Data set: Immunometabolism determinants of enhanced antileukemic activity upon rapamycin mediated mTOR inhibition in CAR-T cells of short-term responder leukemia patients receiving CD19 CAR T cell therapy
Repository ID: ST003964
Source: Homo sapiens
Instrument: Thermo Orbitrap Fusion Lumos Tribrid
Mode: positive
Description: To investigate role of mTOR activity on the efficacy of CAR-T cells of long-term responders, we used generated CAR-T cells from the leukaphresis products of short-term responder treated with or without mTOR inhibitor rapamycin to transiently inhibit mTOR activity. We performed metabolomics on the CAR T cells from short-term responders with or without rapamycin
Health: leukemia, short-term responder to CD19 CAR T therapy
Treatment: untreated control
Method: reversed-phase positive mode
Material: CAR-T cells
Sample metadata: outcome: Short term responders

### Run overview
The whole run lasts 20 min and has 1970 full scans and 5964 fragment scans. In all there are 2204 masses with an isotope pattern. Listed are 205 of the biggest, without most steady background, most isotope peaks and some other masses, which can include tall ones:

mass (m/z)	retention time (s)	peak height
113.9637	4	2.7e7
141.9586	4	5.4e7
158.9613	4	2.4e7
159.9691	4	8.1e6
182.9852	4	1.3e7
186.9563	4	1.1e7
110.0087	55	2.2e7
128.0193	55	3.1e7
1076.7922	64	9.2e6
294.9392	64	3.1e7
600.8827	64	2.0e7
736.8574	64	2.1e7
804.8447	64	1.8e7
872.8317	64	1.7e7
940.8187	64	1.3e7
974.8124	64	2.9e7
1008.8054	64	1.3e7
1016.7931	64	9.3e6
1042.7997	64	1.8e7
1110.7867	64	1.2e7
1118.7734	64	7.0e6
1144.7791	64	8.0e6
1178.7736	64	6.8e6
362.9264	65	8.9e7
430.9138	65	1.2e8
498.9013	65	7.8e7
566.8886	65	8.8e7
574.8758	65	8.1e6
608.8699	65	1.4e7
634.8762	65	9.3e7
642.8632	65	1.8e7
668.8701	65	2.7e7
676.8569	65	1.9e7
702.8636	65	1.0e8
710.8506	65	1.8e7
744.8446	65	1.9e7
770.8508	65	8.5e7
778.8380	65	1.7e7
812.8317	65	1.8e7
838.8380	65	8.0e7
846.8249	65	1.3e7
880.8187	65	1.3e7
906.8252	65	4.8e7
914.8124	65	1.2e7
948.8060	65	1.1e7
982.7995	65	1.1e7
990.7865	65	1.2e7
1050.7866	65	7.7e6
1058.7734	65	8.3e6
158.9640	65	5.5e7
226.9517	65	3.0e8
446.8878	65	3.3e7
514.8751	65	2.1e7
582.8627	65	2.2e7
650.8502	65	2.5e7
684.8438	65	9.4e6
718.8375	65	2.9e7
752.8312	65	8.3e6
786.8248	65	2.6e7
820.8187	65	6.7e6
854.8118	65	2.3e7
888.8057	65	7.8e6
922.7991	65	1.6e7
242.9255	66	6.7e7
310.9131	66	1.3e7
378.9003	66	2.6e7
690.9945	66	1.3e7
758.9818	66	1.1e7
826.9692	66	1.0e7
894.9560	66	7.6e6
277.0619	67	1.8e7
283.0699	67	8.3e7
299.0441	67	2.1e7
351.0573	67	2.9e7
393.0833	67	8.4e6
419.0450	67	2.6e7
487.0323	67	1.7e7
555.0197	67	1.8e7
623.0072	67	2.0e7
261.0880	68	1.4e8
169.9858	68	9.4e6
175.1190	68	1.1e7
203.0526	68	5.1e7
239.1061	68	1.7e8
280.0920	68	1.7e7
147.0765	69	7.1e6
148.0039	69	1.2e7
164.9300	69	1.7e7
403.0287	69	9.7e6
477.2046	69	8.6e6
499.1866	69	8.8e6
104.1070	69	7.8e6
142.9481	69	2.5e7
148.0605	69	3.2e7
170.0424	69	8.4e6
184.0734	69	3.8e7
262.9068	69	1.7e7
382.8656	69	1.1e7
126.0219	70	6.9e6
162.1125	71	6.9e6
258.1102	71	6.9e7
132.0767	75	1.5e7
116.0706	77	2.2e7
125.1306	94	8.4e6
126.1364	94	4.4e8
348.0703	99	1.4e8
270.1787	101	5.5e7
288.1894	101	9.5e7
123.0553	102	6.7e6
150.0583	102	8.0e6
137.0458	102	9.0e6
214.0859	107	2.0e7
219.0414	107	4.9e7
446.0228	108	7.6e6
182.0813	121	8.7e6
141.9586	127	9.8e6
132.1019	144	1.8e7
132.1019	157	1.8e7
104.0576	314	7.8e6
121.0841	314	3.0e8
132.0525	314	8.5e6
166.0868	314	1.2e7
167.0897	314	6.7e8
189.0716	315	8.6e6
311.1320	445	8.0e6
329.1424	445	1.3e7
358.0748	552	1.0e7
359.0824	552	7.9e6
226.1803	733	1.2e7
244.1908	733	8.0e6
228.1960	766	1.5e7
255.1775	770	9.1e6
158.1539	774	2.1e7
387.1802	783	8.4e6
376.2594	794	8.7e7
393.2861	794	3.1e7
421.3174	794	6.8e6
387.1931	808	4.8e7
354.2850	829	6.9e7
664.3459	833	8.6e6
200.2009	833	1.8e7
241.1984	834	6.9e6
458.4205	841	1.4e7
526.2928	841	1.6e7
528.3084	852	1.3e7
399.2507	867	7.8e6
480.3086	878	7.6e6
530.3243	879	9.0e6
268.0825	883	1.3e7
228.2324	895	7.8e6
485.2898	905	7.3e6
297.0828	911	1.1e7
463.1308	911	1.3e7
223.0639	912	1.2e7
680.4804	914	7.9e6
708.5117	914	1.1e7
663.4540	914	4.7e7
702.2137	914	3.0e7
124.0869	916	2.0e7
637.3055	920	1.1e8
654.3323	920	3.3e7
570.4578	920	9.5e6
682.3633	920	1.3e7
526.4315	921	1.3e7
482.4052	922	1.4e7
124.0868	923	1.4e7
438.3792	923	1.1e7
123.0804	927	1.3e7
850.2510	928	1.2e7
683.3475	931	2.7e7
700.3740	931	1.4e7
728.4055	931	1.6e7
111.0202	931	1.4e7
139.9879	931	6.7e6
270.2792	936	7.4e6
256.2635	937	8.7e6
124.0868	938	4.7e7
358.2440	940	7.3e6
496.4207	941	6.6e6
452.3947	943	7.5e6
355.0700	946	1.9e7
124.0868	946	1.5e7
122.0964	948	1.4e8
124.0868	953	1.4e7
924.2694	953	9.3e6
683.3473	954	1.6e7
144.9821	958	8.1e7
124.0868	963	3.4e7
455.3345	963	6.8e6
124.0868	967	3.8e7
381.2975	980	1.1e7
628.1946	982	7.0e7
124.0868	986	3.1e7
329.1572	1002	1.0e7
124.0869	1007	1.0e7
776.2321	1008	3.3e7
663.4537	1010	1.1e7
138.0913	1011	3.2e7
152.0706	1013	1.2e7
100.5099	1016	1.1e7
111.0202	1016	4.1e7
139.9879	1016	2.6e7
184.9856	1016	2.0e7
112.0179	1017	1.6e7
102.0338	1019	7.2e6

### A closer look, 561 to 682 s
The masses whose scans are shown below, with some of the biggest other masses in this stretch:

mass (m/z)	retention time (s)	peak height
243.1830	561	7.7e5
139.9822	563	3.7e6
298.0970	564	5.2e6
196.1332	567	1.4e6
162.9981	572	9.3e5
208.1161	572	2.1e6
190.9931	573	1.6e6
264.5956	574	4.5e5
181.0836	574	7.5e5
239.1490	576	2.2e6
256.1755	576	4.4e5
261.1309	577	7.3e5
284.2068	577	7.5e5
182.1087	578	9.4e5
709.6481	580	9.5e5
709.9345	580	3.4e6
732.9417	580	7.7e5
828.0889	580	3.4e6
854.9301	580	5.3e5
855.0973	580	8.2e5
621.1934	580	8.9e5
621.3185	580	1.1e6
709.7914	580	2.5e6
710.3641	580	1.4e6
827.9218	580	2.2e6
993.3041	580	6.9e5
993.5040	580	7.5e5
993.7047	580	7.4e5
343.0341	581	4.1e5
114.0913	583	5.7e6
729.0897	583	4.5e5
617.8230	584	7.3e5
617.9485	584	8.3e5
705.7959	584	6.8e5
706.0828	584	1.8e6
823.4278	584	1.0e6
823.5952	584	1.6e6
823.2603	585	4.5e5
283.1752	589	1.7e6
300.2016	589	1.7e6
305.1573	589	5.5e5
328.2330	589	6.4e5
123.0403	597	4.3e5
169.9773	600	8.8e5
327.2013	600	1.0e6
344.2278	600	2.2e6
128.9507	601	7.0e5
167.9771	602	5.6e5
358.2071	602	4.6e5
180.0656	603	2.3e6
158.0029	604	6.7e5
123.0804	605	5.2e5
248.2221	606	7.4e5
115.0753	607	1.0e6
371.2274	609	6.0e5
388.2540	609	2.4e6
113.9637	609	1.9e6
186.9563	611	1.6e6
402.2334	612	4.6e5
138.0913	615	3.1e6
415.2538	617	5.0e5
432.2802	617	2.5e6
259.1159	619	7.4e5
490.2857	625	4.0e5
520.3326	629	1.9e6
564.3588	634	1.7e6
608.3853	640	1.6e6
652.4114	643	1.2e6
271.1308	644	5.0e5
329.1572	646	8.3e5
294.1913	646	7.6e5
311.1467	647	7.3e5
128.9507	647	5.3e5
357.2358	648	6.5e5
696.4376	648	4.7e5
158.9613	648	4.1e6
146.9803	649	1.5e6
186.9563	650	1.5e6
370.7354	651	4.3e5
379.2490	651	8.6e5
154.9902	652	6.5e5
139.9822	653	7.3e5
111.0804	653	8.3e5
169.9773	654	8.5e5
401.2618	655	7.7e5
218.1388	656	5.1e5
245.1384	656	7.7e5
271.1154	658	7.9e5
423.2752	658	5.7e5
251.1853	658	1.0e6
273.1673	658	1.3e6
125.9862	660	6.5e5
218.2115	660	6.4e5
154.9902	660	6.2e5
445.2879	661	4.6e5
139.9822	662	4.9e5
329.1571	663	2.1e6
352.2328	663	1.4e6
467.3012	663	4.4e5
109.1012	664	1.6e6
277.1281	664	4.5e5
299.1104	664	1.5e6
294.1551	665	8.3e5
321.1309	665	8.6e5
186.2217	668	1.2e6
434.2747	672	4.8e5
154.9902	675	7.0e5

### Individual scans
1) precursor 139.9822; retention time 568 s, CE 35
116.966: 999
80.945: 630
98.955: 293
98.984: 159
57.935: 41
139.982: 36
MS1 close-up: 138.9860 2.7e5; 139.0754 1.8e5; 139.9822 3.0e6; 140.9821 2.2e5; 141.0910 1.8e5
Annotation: Reads as inorganic or metal-containing ion. (p = 0.80)

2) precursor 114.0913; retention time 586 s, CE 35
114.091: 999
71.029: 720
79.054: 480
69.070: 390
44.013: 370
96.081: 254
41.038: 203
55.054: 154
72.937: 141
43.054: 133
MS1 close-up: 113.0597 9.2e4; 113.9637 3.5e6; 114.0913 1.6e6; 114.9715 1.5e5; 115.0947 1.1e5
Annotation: The ion is C6H12NO+. (p = 1.00) The spectrum may be mixed.
Peak formulas, by exact mass:
  114.091: C6H12NO+ precursor
  96.081: C6H10N+
  79.054: C6H7+
  69.070: C5H9+
  55.054: C4H7+
  44.013: CH2NO+
  43.054: C3H7+
  41.038: C3H5+

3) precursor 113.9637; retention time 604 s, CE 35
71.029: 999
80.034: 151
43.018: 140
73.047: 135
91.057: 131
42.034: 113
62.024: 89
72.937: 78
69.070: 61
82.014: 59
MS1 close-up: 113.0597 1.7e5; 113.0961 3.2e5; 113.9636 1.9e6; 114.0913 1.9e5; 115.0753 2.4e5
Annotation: No confident formula. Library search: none.

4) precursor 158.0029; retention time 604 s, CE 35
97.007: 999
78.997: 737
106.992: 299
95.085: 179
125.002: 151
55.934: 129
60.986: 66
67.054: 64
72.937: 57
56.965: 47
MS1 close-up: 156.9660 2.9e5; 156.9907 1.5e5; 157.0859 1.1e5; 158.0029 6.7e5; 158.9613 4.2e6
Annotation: No confident formula. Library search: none.

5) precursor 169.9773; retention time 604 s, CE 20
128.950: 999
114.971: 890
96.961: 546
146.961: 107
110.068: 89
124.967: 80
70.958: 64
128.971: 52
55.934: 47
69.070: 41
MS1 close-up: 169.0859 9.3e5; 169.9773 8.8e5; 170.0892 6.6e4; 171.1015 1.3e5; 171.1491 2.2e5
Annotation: Reads as inorganic or metal-containing ion. (p = 0.80)

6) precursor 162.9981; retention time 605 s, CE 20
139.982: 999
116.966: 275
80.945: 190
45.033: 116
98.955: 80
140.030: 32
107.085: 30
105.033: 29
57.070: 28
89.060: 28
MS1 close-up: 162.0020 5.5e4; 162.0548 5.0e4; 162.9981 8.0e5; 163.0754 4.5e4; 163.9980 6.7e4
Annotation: Reads as inorganic or metal-containing ion. (p = 0.80)

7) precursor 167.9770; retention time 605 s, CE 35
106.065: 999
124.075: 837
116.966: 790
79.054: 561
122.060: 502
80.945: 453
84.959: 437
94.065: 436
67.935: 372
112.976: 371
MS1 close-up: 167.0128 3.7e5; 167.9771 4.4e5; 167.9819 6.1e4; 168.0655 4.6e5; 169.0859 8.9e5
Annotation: Reads as inorganic or metal-containing ion. A better scan would help confirm this. (p = 0.78) The spectrum may be mixed.

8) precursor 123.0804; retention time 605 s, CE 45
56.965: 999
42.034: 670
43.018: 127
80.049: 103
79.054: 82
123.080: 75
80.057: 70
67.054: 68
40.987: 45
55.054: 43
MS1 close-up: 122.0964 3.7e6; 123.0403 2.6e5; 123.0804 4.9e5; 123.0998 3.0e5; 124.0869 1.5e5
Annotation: The ion is C8H11O+. Possibly formed in the source. Much of the strong signal is not assigned to this ion. The spectrum may be mixed.

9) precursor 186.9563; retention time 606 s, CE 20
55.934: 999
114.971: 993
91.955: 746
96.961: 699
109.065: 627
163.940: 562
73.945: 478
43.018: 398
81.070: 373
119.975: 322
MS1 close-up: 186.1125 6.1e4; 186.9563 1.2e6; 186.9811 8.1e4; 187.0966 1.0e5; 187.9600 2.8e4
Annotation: Reads as inorganic or metal-containing ion. (p = 0.80)

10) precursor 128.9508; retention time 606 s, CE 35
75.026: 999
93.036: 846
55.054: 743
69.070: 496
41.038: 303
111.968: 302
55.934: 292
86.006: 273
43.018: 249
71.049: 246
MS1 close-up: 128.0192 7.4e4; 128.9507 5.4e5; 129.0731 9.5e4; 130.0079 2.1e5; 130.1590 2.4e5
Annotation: No confident formula. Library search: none.

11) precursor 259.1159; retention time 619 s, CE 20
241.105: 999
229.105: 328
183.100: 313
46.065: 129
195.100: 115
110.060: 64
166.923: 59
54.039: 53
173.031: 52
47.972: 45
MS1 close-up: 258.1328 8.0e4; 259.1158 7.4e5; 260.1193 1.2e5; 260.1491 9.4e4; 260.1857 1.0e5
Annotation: Precursor loses H2O to 241.105, CH2O to 229.105, CH2O2 + H2O to 195.100. Small ions: 110.060 C6H8NO+, 46.065 C2H8N+. No confident formula. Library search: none.

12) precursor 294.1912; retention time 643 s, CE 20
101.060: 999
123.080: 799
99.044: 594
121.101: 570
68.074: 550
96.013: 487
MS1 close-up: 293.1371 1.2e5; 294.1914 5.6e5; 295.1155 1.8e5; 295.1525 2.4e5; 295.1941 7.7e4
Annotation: Ion formula probably C13H28NO6+. The call may need more than this one scan. (p = 0.78).
Peak formulas, by exact mass:
  123.080: C8H11O+
  121.101: C9H13+
  101.060: C5H9O2+
  99.044: C5H7O2+

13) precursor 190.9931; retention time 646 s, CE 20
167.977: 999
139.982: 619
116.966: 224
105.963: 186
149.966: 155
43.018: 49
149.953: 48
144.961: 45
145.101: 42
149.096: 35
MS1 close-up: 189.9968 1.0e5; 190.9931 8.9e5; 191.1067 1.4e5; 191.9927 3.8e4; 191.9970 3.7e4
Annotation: Reads as inorganic or metal-containing ion. (p = 0.80)

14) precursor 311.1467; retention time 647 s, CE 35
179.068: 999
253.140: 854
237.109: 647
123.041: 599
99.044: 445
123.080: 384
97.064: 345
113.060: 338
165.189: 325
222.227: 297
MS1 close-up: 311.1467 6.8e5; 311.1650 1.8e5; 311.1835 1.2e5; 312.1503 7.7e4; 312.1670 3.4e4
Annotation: Ion C14H24NaO6+, likely [M+Na]+ of C14H24O6; structure open. A better scan would help confirm this. (p = 0.90).
Peak formulas, by exact mass:
  253.140: C12H22NaO4+
  237.109: C11H18NaO4+
  179.068: C8H12NaO3+
  123.080: C8H11O+
  123.041: C5H8NaO2+
  113.060: C6H9O2+
  99.044: C5H7O2+
  97.064: C6H9O+

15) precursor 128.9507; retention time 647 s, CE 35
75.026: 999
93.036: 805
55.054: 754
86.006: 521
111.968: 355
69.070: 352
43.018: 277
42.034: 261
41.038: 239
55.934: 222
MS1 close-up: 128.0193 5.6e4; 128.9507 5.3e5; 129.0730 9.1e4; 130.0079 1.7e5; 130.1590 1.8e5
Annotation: No confident formula. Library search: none.

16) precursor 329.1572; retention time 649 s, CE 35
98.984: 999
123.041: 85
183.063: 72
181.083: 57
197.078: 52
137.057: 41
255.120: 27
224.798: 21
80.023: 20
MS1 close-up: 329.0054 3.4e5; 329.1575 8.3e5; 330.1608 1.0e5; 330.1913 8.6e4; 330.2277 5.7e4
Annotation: Ion formula probably C14H26NaO7+. This ion alone may not settle the call. (p = 0.85).
Peak formulas, by exact mass:
  197.078: C8H14NaO4+
  183.063: C7H12NaO4+
  181.083: C8H14NaO3+
  137.057: C6H10NaO2+
  123.041: C5H8NaO2+

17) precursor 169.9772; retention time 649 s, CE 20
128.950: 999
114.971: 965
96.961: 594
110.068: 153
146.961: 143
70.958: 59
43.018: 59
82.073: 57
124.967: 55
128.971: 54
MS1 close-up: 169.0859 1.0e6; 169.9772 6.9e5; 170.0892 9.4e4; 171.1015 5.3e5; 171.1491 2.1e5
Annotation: Reads as inorganic or metal-containing ion. (p = 0.80)

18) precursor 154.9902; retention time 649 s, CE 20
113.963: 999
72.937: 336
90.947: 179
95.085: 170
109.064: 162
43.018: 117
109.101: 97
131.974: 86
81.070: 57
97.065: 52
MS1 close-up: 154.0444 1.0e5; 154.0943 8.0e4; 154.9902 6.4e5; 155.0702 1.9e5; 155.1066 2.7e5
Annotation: Small ions: 43.018 C2H3O+. No confident formula. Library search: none.

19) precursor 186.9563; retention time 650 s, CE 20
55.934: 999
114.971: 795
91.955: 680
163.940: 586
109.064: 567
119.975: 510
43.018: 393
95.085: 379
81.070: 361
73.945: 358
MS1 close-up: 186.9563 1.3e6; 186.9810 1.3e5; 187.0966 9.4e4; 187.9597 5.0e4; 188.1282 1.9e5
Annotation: Reads as inorganic or metal-containing ion. (p = 0.80)

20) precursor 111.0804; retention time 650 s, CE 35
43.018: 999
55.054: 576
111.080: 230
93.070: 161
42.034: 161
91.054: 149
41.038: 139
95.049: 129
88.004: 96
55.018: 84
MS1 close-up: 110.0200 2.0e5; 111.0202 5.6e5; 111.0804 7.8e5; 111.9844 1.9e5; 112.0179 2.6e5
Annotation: Ion C7H11O+, likely [M+H]+ of C7H10O; structure open. (p = 0.90) The spectrum may be mixed.
Peak formulas, by exact mass:
  111.080: C7H11O+ precursor
  95.049: C6H7O+
  93.070: C7H9+
  55.054: C4H7+
  55.018: C3H3O+
  43.018: C2H3O+
  41.038: C3H5+

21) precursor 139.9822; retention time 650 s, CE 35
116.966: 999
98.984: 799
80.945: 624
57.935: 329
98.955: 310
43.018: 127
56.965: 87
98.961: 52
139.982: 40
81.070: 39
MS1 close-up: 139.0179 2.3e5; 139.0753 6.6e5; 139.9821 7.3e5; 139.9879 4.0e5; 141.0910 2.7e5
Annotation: Reads as inorganic or metal-containing ion. (p = 0.80)

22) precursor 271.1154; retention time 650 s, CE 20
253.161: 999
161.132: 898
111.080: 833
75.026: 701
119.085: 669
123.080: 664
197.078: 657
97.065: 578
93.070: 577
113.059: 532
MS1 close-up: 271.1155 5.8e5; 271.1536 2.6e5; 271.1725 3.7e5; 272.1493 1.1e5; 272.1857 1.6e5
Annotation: Ion formula probably C11H20NaO6+. The call may need more than this one scan. (p = 0.69) The spectrum may be mixed.
Peak formulas, by exact mass:
  197.078: C8H14NaO4+
  123.080: C8H11O+
  119.085: C9H11+
  113.059: C6H9O2+
  111.080: C7H11O+
  97.065: C6H9O+
  93.070: C7H9+

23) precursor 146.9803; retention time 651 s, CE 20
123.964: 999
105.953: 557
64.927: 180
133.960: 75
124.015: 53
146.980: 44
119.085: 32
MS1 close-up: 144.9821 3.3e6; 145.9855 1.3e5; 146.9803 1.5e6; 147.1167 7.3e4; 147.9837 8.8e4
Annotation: Reads as inorganic or metal-containing ion. (p = 0.80)

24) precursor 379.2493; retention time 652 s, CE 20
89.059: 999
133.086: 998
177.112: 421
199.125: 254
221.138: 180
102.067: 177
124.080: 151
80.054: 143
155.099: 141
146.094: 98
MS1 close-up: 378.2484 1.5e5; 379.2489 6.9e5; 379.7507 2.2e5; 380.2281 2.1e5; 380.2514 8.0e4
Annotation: Ion formula probably C22H35O5+. (p = 0.74)

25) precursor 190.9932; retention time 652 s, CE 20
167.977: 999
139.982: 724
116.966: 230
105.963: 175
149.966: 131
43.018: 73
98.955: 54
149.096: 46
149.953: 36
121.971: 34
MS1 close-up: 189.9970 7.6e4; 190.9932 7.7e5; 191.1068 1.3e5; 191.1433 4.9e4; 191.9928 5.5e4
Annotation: Reads as inorganic or metal-containing ion. (p = 0.80)

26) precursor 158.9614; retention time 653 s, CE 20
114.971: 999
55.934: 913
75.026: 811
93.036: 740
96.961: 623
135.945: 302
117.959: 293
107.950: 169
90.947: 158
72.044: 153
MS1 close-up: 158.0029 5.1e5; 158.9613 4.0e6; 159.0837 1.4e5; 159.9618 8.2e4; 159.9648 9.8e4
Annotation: Reads as salt cluster ion. (p = 0.80)

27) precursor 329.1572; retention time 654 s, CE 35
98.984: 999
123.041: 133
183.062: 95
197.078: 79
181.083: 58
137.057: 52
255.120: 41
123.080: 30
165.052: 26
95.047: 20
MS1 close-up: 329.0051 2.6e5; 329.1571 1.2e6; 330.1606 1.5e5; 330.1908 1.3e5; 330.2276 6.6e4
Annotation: Ion formula probably C14H26NaO7+. This ion alone may not settle the call. (p = 0.85).
Peak formulas, by exact mass:
  255.120: C11H20NaO5+
  197.078: C8H14NaO4+
  183.062: C7H12NaO4+
  181.083: C8H14NaO3+
  137.057: C6H10NaO2+
  123.041: C5H8NaO2+

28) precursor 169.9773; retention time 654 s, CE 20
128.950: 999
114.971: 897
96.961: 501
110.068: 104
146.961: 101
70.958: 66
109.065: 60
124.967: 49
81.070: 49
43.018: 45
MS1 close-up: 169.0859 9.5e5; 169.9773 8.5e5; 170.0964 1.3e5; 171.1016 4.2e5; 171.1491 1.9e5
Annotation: Reads as inorganic or metal-containing ion. (p = 0.80)

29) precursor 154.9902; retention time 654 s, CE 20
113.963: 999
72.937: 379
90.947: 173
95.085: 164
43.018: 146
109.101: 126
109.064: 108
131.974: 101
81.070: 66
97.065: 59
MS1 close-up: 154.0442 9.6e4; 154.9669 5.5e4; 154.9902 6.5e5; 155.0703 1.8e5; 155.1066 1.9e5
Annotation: Small ions: 43.018 C2H3O+. No confident formula. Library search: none.

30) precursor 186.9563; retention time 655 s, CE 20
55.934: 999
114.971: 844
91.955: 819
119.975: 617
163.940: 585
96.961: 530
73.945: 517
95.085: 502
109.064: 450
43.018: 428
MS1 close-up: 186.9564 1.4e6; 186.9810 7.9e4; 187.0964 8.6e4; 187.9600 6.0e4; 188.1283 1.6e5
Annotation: Reads as inorganic or metal-containing ion. (p = 0.80)

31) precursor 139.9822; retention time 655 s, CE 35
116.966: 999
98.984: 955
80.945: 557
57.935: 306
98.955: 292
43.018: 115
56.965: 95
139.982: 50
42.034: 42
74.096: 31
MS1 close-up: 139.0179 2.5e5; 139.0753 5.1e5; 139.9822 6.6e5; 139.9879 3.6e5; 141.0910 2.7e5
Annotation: Reads as inorganic or metal-containing ion. (p = 0.80)

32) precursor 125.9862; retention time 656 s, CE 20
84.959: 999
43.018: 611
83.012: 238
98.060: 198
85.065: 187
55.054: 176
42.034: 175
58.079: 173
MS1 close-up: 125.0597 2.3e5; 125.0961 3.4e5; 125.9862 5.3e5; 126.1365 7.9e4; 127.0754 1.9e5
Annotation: Reads as inorganic or metal-containing ion. A better scan would help confirm this. (p = 0.78)

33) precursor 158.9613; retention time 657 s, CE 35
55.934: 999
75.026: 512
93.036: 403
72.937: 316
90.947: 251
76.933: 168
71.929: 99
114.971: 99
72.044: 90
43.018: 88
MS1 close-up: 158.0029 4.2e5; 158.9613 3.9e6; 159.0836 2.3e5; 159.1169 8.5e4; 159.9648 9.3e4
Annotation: Reads as salt cluster ion. (p = 0.97)

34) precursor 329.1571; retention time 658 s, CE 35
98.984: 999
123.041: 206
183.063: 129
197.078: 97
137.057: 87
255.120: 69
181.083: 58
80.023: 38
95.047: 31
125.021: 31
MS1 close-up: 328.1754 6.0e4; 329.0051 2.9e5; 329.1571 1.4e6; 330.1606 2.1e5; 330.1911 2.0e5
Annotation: Ion formula probably C14H26NaO7+. This ion alone may not settle the call. (p = 0.89).
Peak formulas, by exact mass:
  255.120: C11H20NaO5+
  197.078: C8H14NaO4+
  183.063: C7H12NaO4+
  181.083: C8H14NaO3+
  137.057: C6H10NaO2+
  123.041: C5H8NaO2+

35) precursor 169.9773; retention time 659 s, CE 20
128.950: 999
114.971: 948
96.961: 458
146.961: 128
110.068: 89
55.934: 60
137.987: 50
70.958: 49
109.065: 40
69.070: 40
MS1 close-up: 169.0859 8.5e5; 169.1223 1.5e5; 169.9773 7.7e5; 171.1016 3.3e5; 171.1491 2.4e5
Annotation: Reads as inorganic or metal-containing ion. (p = 0.80)

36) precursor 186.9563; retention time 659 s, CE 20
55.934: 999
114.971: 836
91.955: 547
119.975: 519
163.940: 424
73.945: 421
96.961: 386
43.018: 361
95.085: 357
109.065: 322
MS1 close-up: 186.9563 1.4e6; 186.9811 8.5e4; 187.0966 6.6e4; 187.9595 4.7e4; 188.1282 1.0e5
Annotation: Reads as inorganic or metal-containing ion. (p = 0.80)

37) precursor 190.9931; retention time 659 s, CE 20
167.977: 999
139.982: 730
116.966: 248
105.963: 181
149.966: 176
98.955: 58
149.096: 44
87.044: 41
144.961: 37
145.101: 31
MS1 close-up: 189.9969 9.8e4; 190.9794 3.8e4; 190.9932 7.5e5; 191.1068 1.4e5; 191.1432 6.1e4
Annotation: Reads as inorganic or metal-containing ion. (p = 0.80)

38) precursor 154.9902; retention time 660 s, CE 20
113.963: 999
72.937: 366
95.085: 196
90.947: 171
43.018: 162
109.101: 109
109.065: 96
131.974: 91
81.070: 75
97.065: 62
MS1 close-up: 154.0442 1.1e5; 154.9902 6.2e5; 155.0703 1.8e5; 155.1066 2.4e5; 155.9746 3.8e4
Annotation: Small ions: 43.018 C2H3O+. No confident formula. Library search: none.

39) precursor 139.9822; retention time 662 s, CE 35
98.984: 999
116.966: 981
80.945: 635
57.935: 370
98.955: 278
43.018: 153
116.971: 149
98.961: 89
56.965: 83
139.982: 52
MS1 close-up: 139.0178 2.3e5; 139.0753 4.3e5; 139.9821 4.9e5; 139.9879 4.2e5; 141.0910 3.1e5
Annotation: Reads as inorganic or metal-containing ion. (p = 0.80)

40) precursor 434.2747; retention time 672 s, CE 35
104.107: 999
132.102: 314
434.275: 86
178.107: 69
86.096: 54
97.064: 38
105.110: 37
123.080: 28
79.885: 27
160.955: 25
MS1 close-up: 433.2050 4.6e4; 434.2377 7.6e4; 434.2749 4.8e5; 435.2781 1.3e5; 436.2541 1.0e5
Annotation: Small ions: 132.102 C6H14NO2+, 104.107 C5H14NO+, 86.096 C5H12N+. Often a marker: 104.107 (choline); isomers are possible. Ranked ion formulas (unconfirmed): C21H40NO8+ 0.79. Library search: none.

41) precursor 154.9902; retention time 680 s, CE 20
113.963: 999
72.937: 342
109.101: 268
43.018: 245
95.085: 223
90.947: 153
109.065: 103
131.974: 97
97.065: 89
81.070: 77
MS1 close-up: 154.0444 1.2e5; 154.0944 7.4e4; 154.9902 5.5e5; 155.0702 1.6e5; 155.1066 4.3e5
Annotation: Small ions: 43.018 C2H3O+. No confident formula. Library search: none. The spectrum may be mixed.

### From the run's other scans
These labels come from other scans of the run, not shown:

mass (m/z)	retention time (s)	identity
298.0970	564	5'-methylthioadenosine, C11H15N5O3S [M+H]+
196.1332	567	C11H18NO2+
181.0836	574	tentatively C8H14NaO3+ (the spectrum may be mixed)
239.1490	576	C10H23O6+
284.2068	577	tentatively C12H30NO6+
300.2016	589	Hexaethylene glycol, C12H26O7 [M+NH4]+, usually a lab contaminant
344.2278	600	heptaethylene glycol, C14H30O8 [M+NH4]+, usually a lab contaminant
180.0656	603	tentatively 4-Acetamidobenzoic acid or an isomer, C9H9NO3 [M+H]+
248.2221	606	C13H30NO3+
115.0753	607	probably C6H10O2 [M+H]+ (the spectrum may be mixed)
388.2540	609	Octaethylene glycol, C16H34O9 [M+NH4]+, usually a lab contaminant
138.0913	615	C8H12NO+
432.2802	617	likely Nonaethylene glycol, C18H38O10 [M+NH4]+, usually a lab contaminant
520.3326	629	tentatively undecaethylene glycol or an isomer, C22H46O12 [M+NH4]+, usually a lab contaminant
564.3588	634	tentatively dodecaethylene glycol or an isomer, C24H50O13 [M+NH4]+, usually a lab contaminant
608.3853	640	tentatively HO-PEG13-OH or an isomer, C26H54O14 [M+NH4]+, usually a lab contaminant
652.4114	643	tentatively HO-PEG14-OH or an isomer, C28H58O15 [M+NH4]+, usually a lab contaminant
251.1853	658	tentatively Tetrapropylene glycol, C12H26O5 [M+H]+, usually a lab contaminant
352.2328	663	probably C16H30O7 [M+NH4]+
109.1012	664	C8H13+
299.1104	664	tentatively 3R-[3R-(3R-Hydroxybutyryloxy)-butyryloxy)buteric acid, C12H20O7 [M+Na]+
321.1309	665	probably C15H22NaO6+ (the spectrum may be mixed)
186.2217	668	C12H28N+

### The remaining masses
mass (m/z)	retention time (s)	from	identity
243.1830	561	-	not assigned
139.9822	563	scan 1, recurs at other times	probably an inorganic or metal-containing ion (perhaps background, or a peak's tail)
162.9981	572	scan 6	probably an inorganic or metal-containing ion
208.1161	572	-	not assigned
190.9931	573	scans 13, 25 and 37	probably an inorganic or metal-containing ion
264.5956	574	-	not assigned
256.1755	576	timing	probably [M+NH4]+ of the molecule that gives 239.1490 (C10H22O6)
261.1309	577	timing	probably [M+Na]+ of the molecule that gives 239.1490 (C10H22O6)
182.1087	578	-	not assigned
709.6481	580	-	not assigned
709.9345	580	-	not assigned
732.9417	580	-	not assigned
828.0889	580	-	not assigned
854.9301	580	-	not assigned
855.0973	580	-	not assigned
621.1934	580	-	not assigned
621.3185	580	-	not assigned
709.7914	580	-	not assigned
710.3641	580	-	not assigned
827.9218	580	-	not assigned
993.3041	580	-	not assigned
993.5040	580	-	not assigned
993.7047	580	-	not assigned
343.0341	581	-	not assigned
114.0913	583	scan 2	C6H12NO+ (the spectrum may be mixed)
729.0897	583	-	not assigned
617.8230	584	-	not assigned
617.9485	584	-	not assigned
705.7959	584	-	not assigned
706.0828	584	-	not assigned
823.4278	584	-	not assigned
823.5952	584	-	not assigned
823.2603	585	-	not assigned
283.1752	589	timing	probably [M+H]+ of the molecule that gives 300.2016 (Hexaethylene glycol), usually a lab contaminant
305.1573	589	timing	probably [M+Na]+ of the molecule that gives 300.2016 (Hexaethylene glycol), usually a lab contaminant
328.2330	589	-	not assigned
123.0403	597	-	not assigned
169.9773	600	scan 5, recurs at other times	probably an inorganic or metal-containing ion (perhaps background, or a peak's tail)
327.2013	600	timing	probably [M+H]+ of the molecule that gives 344.2278 (heptaethylene glycol), usually a lab contaminant
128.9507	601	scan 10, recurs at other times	not assigned (perhaps background, or a peak's tail)
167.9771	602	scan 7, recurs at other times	probably an inorganic or metal-containing ion (perhaps background, or a peak's tail)
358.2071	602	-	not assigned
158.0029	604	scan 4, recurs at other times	not assigned (perhaps background, or a peak's tail)
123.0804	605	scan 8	probably C8H11O+ (the spectrum may be mixed)
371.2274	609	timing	probably [M+H]+ of the molecule that gives 388.2540 (Octaethylene glycol), usually a lab contaminant
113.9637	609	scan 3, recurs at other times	not assigned (perhaps background, or a peak's tail)
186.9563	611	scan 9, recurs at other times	probably an inorganic or metal-containing ion (perhaps background, or a peak's tail)
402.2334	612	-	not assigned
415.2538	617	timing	probably [M+H]+ of the molecule that gives 432.2802 (likely Nonaethylene glycol), usually a lab contaminant
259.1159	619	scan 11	not assigned
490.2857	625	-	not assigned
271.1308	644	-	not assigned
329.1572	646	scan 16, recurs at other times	tentatively C14H26NaO7+ (perhaps background, or a peak's tail)
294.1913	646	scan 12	tentatively C13H28NO6+
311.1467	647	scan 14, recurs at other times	probably C14H24O6 [M+Na]+ (perhaps background, or a peak's tail)
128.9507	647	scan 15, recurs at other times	not assigned (perhaps background, or a peak's tail)
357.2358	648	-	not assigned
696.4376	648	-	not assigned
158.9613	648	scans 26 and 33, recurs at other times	probably a salt cluster ion (perhaps background, or a peak's tail)
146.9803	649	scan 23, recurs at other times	probably an inorganic or metal-containing ion (perhaps background, or a peak's tail)
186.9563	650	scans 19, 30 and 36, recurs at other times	probably an inorganic or metal-containing ion (perhaps background, or a peak's tail)
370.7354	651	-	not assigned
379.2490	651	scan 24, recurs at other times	tentatively C22H35O5+ (perhaps background, or a peak's tail)
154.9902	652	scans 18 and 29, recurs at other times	not assigned (perhaps background, or a peak's tail)
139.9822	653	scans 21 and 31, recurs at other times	probably an inorganic or metal-containing ion (perhaps background, or a peak's tail)
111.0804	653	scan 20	probably C7H10O [M+H]+ (the spectrum may be mixed)
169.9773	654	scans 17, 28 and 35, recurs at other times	probably an inorganic or metal-containing ion (perhaps background, or a peak's tail)
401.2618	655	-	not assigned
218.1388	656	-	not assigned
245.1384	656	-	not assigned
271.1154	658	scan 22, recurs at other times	tentatively C11H20NaO6+ (the spectrum may be mixed) (perhaps background, or a peak's tail)
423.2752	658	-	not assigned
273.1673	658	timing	probably [M+Na]+ of the molecule that gives 251.1853 (tentatively Tetrapropylene glycol), usually a lab contaminant
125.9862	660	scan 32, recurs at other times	probably an inorganic or metal-containing ion (perhaps background, or a peak's tail)
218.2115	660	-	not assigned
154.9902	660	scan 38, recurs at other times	not assigned (perhaps background, or a peak's tail)
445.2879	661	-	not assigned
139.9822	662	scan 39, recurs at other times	probably an inorganic or metal-containing ion (perhaps background, or a peak's tail)
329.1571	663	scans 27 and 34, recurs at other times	tentatively C14H26NaO7+ (perhaps background, or a peak's tail)
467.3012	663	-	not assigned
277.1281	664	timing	probably [M+H]+ of the molecule that gives 299.1104 (C12H20O7)
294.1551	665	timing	probably [M+NH4]+ of the molecule that gives 299.1104 (C12H20O7)
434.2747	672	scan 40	not assigned
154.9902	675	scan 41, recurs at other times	not assigned (perhaps background, or a peak's tail)

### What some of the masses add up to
- At 576 s, 3 masses probably come from one molecule, C10H22O6: 239.1490 [M+H]+, 261.1309 [M+Na]+ and 256.1755 [M+NH4]+.
- At 589 s, 3 masses probably come from one molecule, Hexaethylene glycol (C12H26O7), usually a lab contaminant: 300.2016 [M+NH4]+, 283.1752 [M+H]+ and 305.1573 [M+Na]+.
- At 600 s, 2 masses probably come from one molecule, heptaethylene glycol (C14H30O8), usually a lab contaminant: 344.2278 [M+NH4]+ and 327.2013 [M+H]+.
- At 609 s, 2 masses probably come from one molecule, Octaethylene glycol (C16H34O9), usually a lab contaminant: 388.2540 [M+NH4]+ and 371.2274 [M+H]+.
- At 617 s, 2 masses probably come from one molecule, likely Nonaethylene glycol (C18H38O10), usually a lab contaminant: 432.2802 [M+NH4]+ and 415.2538 [M+H]+.
- At 658 s, 2 masses probably come from one molecule, tentatively Tetrapropylene glycol (C12H26O5), usually a lab contaminant: 251.1853 [M+H]+ and 273.1673 [M+Na]+.
- At 664 s, 3 masses probably come from one molecule, tentatively 3R-[3R-(3R-Hydroxybutyryloxy)-butyryloxy)buteric acid (C12H20O7): 299.1104 [M+Na]+, 277.1281 [M+H]+ and 294.1551 [M+NH4]+.